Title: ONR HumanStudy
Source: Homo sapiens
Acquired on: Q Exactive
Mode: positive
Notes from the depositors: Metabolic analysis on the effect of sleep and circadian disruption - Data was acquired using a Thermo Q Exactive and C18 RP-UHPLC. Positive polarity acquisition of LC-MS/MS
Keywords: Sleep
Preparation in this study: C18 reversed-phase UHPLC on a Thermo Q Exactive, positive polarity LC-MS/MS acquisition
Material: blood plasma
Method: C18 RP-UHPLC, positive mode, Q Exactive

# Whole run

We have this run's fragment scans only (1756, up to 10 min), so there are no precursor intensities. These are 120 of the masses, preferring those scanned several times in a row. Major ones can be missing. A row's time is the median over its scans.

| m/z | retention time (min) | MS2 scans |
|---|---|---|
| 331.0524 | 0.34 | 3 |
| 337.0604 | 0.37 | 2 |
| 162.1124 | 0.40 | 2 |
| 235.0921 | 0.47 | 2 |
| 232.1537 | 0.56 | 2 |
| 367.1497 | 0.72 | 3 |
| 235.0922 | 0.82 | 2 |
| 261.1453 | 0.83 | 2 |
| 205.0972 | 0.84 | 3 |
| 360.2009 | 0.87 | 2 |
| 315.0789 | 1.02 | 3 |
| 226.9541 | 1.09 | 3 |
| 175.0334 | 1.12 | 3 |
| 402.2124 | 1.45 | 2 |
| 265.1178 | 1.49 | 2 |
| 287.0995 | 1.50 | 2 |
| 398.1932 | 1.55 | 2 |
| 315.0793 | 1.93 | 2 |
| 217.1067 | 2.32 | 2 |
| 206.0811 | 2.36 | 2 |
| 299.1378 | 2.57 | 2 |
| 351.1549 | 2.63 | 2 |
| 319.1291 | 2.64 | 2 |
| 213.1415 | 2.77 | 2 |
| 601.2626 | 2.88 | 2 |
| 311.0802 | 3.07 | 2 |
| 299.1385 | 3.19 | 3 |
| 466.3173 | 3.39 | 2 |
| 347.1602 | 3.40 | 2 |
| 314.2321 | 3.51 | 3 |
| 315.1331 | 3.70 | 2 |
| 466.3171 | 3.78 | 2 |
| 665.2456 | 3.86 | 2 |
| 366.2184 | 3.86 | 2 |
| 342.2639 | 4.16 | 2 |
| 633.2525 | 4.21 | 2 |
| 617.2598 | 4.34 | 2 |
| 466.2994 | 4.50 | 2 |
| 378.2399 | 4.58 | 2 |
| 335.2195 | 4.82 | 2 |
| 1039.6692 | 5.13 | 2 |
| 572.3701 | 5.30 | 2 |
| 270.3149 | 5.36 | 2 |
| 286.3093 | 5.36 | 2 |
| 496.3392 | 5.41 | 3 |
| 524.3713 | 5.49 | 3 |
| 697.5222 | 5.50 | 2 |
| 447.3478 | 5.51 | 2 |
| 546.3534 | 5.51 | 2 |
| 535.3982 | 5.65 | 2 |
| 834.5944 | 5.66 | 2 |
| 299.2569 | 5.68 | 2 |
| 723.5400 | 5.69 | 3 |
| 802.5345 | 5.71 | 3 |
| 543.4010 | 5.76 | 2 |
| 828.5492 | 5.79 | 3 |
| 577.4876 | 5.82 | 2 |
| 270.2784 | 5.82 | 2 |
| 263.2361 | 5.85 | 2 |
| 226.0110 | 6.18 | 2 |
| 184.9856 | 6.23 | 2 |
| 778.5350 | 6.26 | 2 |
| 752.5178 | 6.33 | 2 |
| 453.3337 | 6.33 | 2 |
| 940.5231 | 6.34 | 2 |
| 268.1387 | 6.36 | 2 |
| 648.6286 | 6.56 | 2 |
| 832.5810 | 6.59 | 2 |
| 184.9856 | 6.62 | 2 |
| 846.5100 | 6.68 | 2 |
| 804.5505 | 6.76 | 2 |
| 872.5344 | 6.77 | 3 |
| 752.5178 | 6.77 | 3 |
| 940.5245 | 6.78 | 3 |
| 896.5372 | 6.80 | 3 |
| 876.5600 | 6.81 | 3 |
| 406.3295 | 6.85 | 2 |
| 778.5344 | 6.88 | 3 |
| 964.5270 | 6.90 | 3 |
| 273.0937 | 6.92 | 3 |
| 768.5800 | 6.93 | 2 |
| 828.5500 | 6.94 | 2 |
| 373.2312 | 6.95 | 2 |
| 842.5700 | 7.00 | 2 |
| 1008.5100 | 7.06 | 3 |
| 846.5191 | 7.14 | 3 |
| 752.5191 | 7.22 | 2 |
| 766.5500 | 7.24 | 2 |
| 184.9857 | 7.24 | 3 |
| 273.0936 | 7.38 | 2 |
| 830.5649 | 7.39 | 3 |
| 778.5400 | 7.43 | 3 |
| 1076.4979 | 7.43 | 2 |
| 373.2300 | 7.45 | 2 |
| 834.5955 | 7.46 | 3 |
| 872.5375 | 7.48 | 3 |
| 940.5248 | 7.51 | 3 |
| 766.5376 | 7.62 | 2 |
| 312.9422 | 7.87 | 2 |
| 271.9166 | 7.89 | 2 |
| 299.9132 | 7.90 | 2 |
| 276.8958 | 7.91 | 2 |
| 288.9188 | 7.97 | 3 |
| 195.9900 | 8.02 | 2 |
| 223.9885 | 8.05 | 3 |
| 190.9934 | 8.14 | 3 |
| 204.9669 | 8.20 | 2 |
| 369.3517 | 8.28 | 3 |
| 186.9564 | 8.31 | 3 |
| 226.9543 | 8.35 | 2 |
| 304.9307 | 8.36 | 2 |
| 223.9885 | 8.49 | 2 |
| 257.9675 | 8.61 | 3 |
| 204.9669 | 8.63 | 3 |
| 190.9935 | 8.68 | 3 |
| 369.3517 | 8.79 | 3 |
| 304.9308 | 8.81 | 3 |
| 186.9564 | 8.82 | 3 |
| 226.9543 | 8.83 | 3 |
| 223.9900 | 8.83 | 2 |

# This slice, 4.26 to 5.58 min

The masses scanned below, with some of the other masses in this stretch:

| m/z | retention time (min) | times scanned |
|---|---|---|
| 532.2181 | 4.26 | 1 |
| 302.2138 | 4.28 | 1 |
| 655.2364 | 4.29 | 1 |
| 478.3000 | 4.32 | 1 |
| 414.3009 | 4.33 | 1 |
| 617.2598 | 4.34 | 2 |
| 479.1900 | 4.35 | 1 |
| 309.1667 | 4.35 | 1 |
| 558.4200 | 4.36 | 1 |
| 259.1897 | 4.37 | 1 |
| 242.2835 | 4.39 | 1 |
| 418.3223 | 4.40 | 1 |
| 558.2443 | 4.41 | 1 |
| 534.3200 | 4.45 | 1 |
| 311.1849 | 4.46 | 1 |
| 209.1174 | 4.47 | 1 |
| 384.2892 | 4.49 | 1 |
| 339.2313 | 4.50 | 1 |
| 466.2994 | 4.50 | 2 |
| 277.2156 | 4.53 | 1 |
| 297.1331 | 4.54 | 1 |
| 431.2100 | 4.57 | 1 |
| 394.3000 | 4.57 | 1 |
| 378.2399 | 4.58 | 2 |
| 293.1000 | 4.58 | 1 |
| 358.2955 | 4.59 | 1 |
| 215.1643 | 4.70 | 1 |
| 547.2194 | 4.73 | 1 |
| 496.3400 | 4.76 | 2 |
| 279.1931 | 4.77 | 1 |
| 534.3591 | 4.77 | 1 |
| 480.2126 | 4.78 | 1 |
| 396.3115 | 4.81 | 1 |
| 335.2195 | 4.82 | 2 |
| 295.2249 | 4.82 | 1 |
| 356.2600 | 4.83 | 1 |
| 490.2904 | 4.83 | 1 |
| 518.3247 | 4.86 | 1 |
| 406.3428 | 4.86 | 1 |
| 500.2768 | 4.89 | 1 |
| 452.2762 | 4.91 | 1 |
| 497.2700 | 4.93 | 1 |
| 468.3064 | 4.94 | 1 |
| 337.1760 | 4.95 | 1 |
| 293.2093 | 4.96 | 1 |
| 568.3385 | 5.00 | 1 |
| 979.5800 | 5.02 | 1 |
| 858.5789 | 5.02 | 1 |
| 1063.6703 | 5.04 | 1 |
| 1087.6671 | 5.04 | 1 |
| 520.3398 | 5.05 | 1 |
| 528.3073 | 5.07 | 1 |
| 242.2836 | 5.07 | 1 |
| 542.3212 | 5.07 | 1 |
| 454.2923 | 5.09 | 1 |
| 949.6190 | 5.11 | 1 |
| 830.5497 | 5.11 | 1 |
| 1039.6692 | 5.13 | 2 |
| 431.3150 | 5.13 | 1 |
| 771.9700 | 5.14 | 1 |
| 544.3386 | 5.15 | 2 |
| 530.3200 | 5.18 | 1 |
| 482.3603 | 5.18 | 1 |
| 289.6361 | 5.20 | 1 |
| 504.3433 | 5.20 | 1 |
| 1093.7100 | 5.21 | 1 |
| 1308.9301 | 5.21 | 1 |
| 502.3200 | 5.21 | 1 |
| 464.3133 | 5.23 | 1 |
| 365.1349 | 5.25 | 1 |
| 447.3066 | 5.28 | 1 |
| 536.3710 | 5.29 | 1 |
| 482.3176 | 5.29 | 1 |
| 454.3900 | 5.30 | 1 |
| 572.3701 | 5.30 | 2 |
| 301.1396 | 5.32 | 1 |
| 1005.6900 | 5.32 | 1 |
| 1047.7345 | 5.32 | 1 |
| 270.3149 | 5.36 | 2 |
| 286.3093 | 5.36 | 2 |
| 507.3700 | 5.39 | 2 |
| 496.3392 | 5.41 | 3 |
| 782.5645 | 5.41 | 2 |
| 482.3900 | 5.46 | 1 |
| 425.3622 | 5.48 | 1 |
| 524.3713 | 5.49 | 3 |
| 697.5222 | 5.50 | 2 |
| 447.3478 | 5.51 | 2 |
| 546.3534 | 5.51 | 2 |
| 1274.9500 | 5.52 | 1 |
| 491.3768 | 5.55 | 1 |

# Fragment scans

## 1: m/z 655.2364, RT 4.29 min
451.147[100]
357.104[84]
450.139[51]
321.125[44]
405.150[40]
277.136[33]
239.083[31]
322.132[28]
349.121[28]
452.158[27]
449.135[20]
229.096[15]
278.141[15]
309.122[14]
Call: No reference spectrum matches. Formula: undetermined. Losses from the precursor: C8H13NO5 to 452.158.

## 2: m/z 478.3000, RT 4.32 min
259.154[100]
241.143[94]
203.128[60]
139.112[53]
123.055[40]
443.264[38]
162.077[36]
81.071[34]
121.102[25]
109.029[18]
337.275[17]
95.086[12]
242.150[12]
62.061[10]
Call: Composition C23H44NO9+; not identified further.
Fragment ions: 443.264: C23H39O8+ | 337.275: C21H37O3+ | 259.154: C13H23O5+ | 241.143: C13H21O4+ | 203.128: C10H19O4+ | 162.077: C6H12NO4+ | 139.112: C9H15O+ | 109.029: C6H5O2+ | 95.086: C7H11+ | 81.071: C6H9+

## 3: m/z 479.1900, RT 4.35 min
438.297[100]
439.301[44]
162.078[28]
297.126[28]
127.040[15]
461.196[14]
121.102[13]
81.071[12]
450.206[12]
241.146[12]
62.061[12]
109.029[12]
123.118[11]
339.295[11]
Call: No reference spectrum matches. Formula: undetermined. Small ions: 123.118 C9H15+, 109.029 C6H5O2+, 81.071 C6H9+, 62.061 C2H8NO+.

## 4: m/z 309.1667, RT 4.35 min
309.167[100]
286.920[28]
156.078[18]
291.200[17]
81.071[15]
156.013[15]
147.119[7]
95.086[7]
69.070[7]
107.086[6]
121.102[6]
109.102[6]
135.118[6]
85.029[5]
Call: Ion formula probably C15H26NaO5+. Another ion of the same compound would help confirm this.

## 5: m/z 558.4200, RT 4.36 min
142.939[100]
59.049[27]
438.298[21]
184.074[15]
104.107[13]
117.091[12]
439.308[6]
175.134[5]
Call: Composition C27H60NO10+; not identified further. A better scan would help confirm this. Much of the strong signal is not assigned to this ion.

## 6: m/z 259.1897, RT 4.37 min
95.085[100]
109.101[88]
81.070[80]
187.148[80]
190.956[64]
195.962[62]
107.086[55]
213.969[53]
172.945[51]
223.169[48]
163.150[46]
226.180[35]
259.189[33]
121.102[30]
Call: Likely formula C14H26O4 ([M+H]+, ion C14H27O4+).
Fragment ions: 259.189: precursor | 223.169: C14H23O2+ | 187.148: C14H19+ | 121.102: C9H13+ | 109.101: C8H13+ | 107.086: C8H11+ | 95.085: C7H11+ | 81.070: C6H9+

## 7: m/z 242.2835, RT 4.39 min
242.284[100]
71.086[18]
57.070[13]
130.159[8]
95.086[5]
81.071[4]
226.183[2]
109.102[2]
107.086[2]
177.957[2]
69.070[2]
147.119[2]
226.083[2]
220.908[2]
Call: Composition C16H36N+; not identified further. A better scan would help confirm this.
Fragment ions: 242.284: precursor | 130.159: C8H20N+ | 71.086: C5H11+ | 69.070: C5H9+ | 57.070: C4H9+

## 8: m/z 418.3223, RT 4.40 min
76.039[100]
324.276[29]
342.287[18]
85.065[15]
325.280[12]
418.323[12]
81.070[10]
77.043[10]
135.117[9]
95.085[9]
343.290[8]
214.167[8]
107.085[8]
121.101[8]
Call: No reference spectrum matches. Formula: undetermined. Small ions: 135.117 C10H15+, 121.101 C9H13+, 107.085 C8H11+, 95.085 C7H11+, 81.070 C6H9+, 76.039 C2H6NO2+.

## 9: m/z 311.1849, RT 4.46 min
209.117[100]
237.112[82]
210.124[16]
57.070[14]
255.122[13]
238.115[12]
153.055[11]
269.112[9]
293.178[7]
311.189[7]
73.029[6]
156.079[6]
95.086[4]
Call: Ion formula probably C17H27O5+.
Fragment ions: 311.189: precursor | 255.122: C13H19O5+ | 237.112: C13H17O4+ | 210.124: C12H18O3+• | 209.117: C12H17O3+ | 153.055: C8H9O3+ | 95.086: C7H11+ | 73.029: C3H5O2+ | 57.070: C4H9+

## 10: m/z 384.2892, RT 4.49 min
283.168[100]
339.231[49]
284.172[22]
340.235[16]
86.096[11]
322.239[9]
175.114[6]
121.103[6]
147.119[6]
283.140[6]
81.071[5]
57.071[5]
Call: Composition C25H38NO2+; not identified further.
Chance of each structure for C25H37NO2 [M+H]+: Cc1cc(C(c2cc(C)cc(C(C)(C)C)c2O)N(C)C)c(O)c(C(C)(C)C)c1 (in silico) (0.06) | CN(C)CC1=CCC(C(=O)CCc2cc(C(C)(C)C)c(O)c(C(C)(C)C)c2)=C1 (0.04) | none of these (0.90)
Fragment ions: 339.231: C23H31O2+ | 283.168: C19H23O2+ | 86.096: C5H12N+ | 81.071: C6H9+ | 57.071: C4H9+

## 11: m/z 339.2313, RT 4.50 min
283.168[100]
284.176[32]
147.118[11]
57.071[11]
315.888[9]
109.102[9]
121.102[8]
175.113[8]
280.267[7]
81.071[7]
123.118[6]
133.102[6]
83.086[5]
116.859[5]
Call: Composition C23H31O2+; not identified further.
Fragment ions: 284.176: C19H24O2+• | 283.168: C19H23O2+ | 123.118: C9H15+ | 121.102: C9H13+ | 109.102: C8H13+ | 83.086: C6H11+ | 81.071: C6H9+ | 57.071: C4H9+

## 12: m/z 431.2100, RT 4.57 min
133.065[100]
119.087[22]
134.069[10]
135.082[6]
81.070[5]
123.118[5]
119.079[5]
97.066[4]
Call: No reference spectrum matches. Formula: undetermined. Small ions: 123.118 C9H15+, 81.070 C6H9+.

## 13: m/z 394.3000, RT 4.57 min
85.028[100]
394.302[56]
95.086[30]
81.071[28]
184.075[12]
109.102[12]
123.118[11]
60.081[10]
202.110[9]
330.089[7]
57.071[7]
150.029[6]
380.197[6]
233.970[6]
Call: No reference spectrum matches. Formula: undetermined. Small ions: 109.102 C8H13+, 95.086 C7H11+, 85.028 C4H5O2+, 81.071 C6H9+, 60.081 C3H10N+, 57.071 C4H9+. Possible markers: 85.028 (the acylcarnitine marker).

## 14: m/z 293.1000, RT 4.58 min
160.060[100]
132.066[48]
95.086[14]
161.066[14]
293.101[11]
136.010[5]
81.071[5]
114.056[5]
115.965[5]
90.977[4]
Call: Likely EDTA, O=C(O)CN(CCN(CC(=O)O)CC(=O)O)CC(=O)O (C10H16N2O8, [M+H]+). Likely class: Carboxylic acids and derivatives.
Chance of each structure for C10H16N2O8 [M+H]+: EDTA, O=C(O)CN(CCN(CC(=O)O)CC(=O)O)CC(=O)O (0.71) | none of these (0.29)
Fragment ions: 160.060: C6H10NO4+ (*CCN(CC(=O)O)CC(=O)O) | 132.066: C5H10NO3+ | 114.056: C5H8NO2+ | 95.086: C7H11+ | 81.071: C6H9+

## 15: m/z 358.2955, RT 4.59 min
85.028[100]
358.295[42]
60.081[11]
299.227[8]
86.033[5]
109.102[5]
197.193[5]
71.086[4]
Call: Composition C20H40NO4+; not identified further.
Fragment ions: 358.295: precursor | 85.028: C4H5O2+ | 71.086: C5H11+ | 60.081: C3H10N+

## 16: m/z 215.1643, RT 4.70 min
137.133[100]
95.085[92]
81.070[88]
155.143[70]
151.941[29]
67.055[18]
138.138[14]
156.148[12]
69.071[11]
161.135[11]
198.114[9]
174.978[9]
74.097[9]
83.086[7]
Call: Likely formula C12H22O3 ([M+H]+, ion C12H23O3+).
Chance of each structure for C12H22O3 [M+H]+: CCCCCCC1CC(OC(C)=O)CO1 (0.40) | 9-oxodecyl acetate, CC(=O)CCCCCCCCOC(C)=O (0.04) | none of these (0.56)
Fragment ions: 155.143: C10H19O+ | 137.133: C10H17+ | 95.085: C7H11+ | 83.086: C6H11+ | 81.070: C6H9+ | 69.071: C5H9+ | 67.055: C5H7+

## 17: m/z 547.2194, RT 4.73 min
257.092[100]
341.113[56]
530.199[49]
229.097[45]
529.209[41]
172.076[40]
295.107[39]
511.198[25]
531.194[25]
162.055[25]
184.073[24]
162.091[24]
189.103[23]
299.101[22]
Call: Level 4: C32H32F2N2O2S | [M+H]+.
Fragment ions: 531.194: C31H29F2N2O2S+ | 530.199: C32H30F2NO2S+ | 529.209: C32H31F2N2OS+ | 511.198: C32H30FNO2S+• | 295.107: C15H17F2N2S+ | 257.092: C12H15F2N2S+ | 229.097: C13H13N2O2+ | 172.076: C11H10NO+ | 162.055: C9H8NO2+

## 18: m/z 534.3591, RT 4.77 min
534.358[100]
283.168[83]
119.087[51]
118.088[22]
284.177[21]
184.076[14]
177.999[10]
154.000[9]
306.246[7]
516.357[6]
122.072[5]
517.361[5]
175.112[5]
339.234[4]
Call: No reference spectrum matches. Formula: undetermined.

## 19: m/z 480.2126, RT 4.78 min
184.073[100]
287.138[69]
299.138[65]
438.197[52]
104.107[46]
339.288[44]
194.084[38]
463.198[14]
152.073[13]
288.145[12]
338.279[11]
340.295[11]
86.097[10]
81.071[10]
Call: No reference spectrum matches. Formula: undetermined. Small ions: 104.107 C5H14NO+, 86.097 C5H12N+, 81.071 C6H9+. Possible markers: 104.107 (choline).

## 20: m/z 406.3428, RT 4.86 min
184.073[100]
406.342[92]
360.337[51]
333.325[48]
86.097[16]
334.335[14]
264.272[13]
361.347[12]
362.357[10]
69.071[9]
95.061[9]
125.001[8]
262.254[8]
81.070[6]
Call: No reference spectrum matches. Formula: undetermined. Losses from the precursor: CH2O2 to 360.337. Small ions: 95.061 C5H7N2+, 86.097 C5H12N+, 81.070 C6H9+, 69.071 C5H9+.

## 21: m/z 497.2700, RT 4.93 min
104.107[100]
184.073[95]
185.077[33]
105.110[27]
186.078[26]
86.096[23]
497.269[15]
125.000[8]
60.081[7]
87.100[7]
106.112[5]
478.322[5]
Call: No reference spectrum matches. Formula: undetermined. Small ions: 104.107 C5H14NO+, 86.096 C5H12N+, 60.081 C3H10N+. Possible markers: 104.107 (choline).

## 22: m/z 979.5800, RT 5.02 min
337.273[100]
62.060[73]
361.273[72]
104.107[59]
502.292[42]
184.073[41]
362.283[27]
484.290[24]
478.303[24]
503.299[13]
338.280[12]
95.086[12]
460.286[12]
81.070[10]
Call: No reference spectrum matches. Formula: undetermined. Small ions: 104.107 C5H14NO+, 95.086 C7H11+, 81.070 C6H9+, 62.060 C2H8NO+. Possible markers: 104.107 (choline).

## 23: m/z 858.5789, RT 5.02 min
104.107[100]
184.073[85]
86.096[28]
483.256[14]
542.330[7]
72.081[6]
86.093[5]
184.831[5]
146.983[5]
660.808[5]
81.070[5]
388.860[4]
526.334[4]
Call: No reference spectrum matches. Formula: undetermined. Small ions: 104.107 C5H14NO+, 86.096 C5H12N+, 72.081 C4H10N+. Possible markers: 104.107 (choline).

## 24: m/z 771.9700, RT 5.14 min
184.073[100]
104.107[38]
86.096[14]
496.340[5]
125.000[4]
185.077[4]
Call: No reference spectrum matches. Formula: undetermined. Small ions: 104.107 C5H14NO+, 86.096 C5H12N+. Possible markers: 104.107 (choline).

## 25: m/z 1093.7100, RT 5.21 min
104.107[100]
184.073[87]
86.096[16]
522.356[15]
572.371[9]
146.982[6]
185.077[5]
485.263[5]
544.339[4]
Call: Probably LPC 19:1, C27H54NO7P, as [2M+Na]+. Another ion of the same compound would help confirm this.
Fragment ions: 146.982: C2H5NaO4P+ | 104.107: C5H14NO+ | 86.096: C5H12N+

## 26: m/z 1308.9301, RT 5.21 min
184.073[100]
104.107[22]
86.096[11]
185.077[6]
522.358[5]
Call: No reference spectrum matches. Formula: undetermined. Small ions: 104.107 C5H14NO+, 86.096 C5H12N+. Possible markers: 104.107 (choline).

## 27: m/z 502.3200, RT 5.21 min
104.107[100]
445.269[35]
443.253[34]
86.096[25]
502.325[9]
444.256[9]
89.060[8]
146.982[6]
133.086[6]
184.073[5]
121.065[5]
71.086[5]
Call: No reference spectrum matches. Formula: undetermined. Small ions: 104.107 C5H14NO+, 89.060 C4H9O2+, 86.096 C5H12N+. Possible markers: 104.107 (choline).

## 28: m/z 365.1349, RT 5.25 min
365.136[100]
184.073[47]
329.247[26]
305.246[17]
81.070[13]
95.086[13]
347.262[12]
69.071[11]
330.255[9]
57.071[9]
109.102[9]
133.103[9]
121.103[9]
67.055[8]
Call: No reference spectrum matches. Formula: undetermined. Small ions: 95.086 C7H11+, 81.070 C6H9+, 69.071 C5H9+, 67.055 C5H7+, 57.071 C4H9+.

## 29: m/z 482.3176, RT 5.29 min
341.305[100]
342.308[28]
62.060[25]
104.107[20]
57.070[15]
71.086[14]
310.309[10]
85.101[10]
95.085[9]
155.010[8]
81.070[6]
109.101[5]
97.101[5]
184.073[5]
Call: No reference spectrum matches. Formula: undetermined. Small ions: 109.101 C8H13+, 104.107 C5H14NO+, 95.085 C7H11+, 85.101 C6H13+, 81.070 C6H9+, 71.086 C5H11+, 62.060 C2H8NO+, 57.070 C4H9+. Possible markers: 104.107 (choline).

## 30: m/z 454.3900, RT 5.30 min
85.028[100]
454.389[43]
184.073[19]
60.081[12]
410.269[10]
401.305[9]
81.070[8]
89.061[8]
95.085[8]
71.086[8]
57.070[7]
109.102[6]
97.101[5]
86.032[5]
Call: Ion formula probably C27H52NO4+.
Fragment ions: 454.389: precursor | 97.101: C7H13+ | 95.085: C7H11+ | 85.028: C4H5O2+ | 81.070: C6H9+ | 71.086: C5H11+ | 60.081: C3H10N+ | 57.070: C4H9+

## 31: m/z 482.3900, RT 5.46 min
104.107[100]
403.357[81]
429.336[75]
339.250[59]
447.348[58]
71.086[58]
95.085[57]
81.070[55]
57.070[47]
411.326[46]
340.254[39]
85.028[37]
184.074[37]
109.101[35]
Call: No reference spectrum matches. Formula: undetermined. Small ions: 109.101 C8H13+, 104.107 C5H14NO+, 95.085 C7H11+, 85.028 C4H5O2+, 81.070 C6H9+, 71.086 C5H11+, 57.070 C4H9+. Possible markers: 104.107 (choline).

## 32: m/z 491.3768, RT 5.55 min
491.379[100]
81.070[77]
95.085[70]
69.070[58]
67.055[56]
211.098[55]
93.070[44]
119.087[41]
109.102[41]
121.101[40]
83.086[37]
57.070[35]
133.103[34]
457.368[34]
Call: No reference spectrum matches. Formula: undetermined. Small ions: 121.101 C9H13+, 95.085 C7H11+, 93.070 C7H9+, 83.086 C6H11+, 81.070 C6H9+, 69.070 C5H9+, 67.055 C5H7+, 57.070 C4H9+.

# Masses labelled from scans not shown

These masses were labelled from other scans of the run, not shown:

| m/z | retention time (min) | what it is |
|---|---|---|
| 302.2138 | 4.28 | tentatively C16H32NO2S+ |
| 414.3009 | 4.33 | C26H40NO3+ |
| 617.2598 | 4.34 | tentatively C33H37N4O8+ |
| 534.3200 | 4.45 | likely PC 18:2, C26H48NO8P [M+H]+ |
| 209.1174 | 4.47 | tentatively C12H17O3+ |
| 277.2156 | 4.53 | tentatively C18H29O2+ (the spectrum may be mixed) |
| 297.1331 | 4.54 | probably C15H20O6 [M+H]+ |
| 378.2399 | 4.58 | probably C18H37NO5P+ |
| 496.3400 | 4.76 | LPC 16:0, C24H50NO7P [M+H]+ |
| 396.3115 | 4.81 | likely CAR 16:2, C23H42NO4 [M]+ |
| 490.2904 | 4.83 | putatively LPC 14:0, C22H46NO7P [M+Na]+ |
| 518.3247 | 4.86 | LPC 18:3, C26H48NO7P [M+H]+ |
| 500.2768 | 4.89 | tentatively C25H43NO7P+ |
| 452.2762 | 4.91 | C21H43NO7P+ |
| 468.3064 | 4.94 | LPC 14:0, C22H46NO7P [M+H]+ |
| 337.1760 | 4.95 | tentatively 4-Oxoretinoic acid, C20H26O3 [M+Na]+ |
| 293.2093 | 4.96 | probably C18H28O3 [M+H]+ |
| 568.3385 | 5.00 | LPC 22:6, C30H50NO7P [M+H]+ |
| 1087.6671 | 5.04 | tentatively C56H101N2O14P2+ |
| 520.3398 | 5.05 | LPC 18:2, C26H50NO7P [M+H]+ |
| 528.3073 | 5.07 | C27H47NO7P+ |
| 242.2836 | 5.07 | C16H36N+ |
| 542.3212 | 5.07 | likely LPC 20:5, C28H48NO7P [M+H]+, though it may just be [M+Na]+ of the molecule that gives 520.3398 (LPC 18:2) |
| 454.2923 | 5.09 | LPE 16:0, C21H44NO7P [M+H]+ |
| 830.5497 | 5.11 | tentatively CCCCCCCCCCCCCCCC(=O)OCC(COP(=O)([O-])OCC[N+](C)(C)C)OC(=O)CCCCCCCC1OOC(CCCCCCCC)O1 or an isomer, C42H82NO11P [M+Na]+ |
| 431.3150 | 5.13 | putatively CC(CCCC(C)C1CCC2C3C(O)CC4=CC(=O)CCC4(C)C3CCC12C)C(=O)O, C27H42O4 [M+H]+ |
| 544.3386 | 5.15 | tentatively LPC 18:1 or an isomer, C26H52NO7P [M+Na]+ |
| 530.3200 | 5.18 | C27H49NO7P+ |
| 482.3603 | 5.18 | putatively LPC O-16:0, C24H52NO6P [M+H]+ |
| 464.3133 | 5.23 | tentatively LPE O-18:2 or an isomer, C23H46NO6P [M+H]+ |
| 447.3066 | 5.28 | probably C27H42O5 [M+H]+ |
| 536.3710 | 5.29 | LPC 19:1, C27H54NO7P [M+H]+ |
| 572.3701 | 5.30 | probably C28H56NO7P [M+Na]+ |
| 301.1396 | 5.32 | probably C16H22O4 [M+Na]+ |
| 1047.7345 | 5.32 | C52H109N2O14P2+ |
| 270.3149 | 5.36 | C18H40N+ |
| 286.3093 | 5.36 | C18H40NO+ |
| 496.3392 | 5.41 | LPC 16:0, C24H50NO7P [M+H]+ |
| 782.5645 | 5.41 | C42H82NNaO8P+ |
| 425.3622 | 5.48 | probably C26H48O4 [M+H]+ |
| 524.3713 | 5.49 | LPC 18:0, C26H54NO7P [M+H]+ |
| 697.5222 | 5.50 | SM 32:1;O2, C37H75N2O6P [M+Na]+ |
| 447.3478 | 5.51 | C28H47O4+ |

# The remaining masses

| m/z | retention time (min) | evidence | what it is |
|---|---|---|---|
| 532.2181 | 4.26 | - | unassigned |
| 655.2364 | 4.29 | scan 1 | unassigned |
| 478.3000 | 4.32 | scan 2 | C23H44NO9+ |
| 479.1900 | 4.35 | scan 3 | unassigned |
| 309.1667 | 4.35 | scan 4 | tentatively C15H26NaO5+ |
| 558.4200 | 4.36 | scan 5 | probably C27H60NO10+ (the spectrum may be mixed) |
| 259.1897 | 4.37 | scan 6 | probably C14H26O4 [M+H]+ |
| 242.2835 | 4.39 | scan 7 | probably C16H36N+ |
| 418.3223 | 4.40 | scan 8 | unassigned |
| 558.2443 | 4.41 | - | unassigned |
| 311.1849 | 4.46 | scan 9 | tentatively C17H27O5+ |
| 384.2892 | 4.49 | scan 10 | C25H38NO2+ |
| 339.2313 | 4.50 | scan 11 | C23H31O2+ |
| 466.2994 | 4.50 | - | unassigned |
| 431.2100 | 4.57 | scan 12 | unassigned |
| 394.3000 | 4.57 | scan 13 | unassigned |
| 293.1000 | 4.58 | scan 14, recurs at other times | likely EDTA, C10H16N2O8 [M+H]+, usually a lab contaminant (perhaps background, or a peak's tail) |
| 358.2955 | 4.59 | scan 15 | C20H40NO4+ |
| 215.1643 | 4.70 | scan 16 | probably C12H22O3 [M+H]+ |
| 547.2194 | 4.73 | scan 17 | probably C32H32F2N2O2S [M+H]+ |
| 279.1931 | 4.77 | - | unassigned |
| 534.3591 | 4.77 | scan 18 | unassigned |
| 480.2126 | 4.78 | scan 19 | unassigned |
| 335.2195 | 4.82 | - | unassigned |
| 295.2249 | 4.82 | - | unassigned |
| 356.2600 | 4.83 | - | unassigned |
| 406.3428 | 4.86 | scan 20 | unassigned |
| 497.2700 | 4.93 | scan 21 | unassigned |
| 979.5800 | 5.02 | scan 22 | unassigned |
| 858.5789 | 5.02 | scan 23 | unassigned |
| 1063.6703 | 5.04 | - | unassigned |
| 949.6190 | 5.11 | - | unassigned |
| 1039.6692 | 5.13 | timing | probably [2M+H]+ of the molecule that gives 520.3398 (LPC 18:2) |
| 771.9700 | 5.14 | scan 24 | unassigned |
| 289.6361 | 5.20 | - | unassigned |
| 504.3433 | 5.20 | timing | probably [M+Na]+ of the molecule that gives 482.3603 (putatively LPC O-16:0) |
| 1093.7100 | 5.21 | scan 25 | likely LPC 19:1, C27H54NO7P [2M+Na]+ |
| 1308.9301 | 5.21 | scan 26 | unassigned |
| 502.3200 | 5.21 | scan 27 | unassigned |
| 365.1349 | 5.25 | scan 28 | unassigned |
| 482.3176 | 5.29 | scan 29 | unassigned |
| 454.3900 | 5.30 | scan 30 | tentatively C27H52NO4+ |
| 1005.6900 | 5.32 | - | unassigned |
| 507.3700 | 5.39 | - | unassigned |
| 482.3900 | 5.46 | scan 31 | unassigned |
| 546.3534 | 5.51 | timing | probably [M+Na]+ of the molecule that gives 524.3713 (LPC 18:0) |
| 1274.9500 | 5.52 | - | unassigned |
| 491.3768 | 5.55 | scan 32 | unassigned |

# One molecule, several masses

- At 5.05 min, 2 masses probably come from one molecule, LPC 18:2 (C26H50NO7P): 520.3398 [M+H]+ and 1039.6692 [2M+H]+.
- At 5.18 min, 2 masses probably come from one molecule, putatively LPC O-16:0 (C24H52NO6P): 482.3603 [M+H]+ and 504.3433 [M+Na]+.
- At 5.49 min, 2 masses probably come from one molecule, LPC 18:0 (C26H54NO7P): 524.3713 [M+H]+ and 546.3534 [M+Na]+.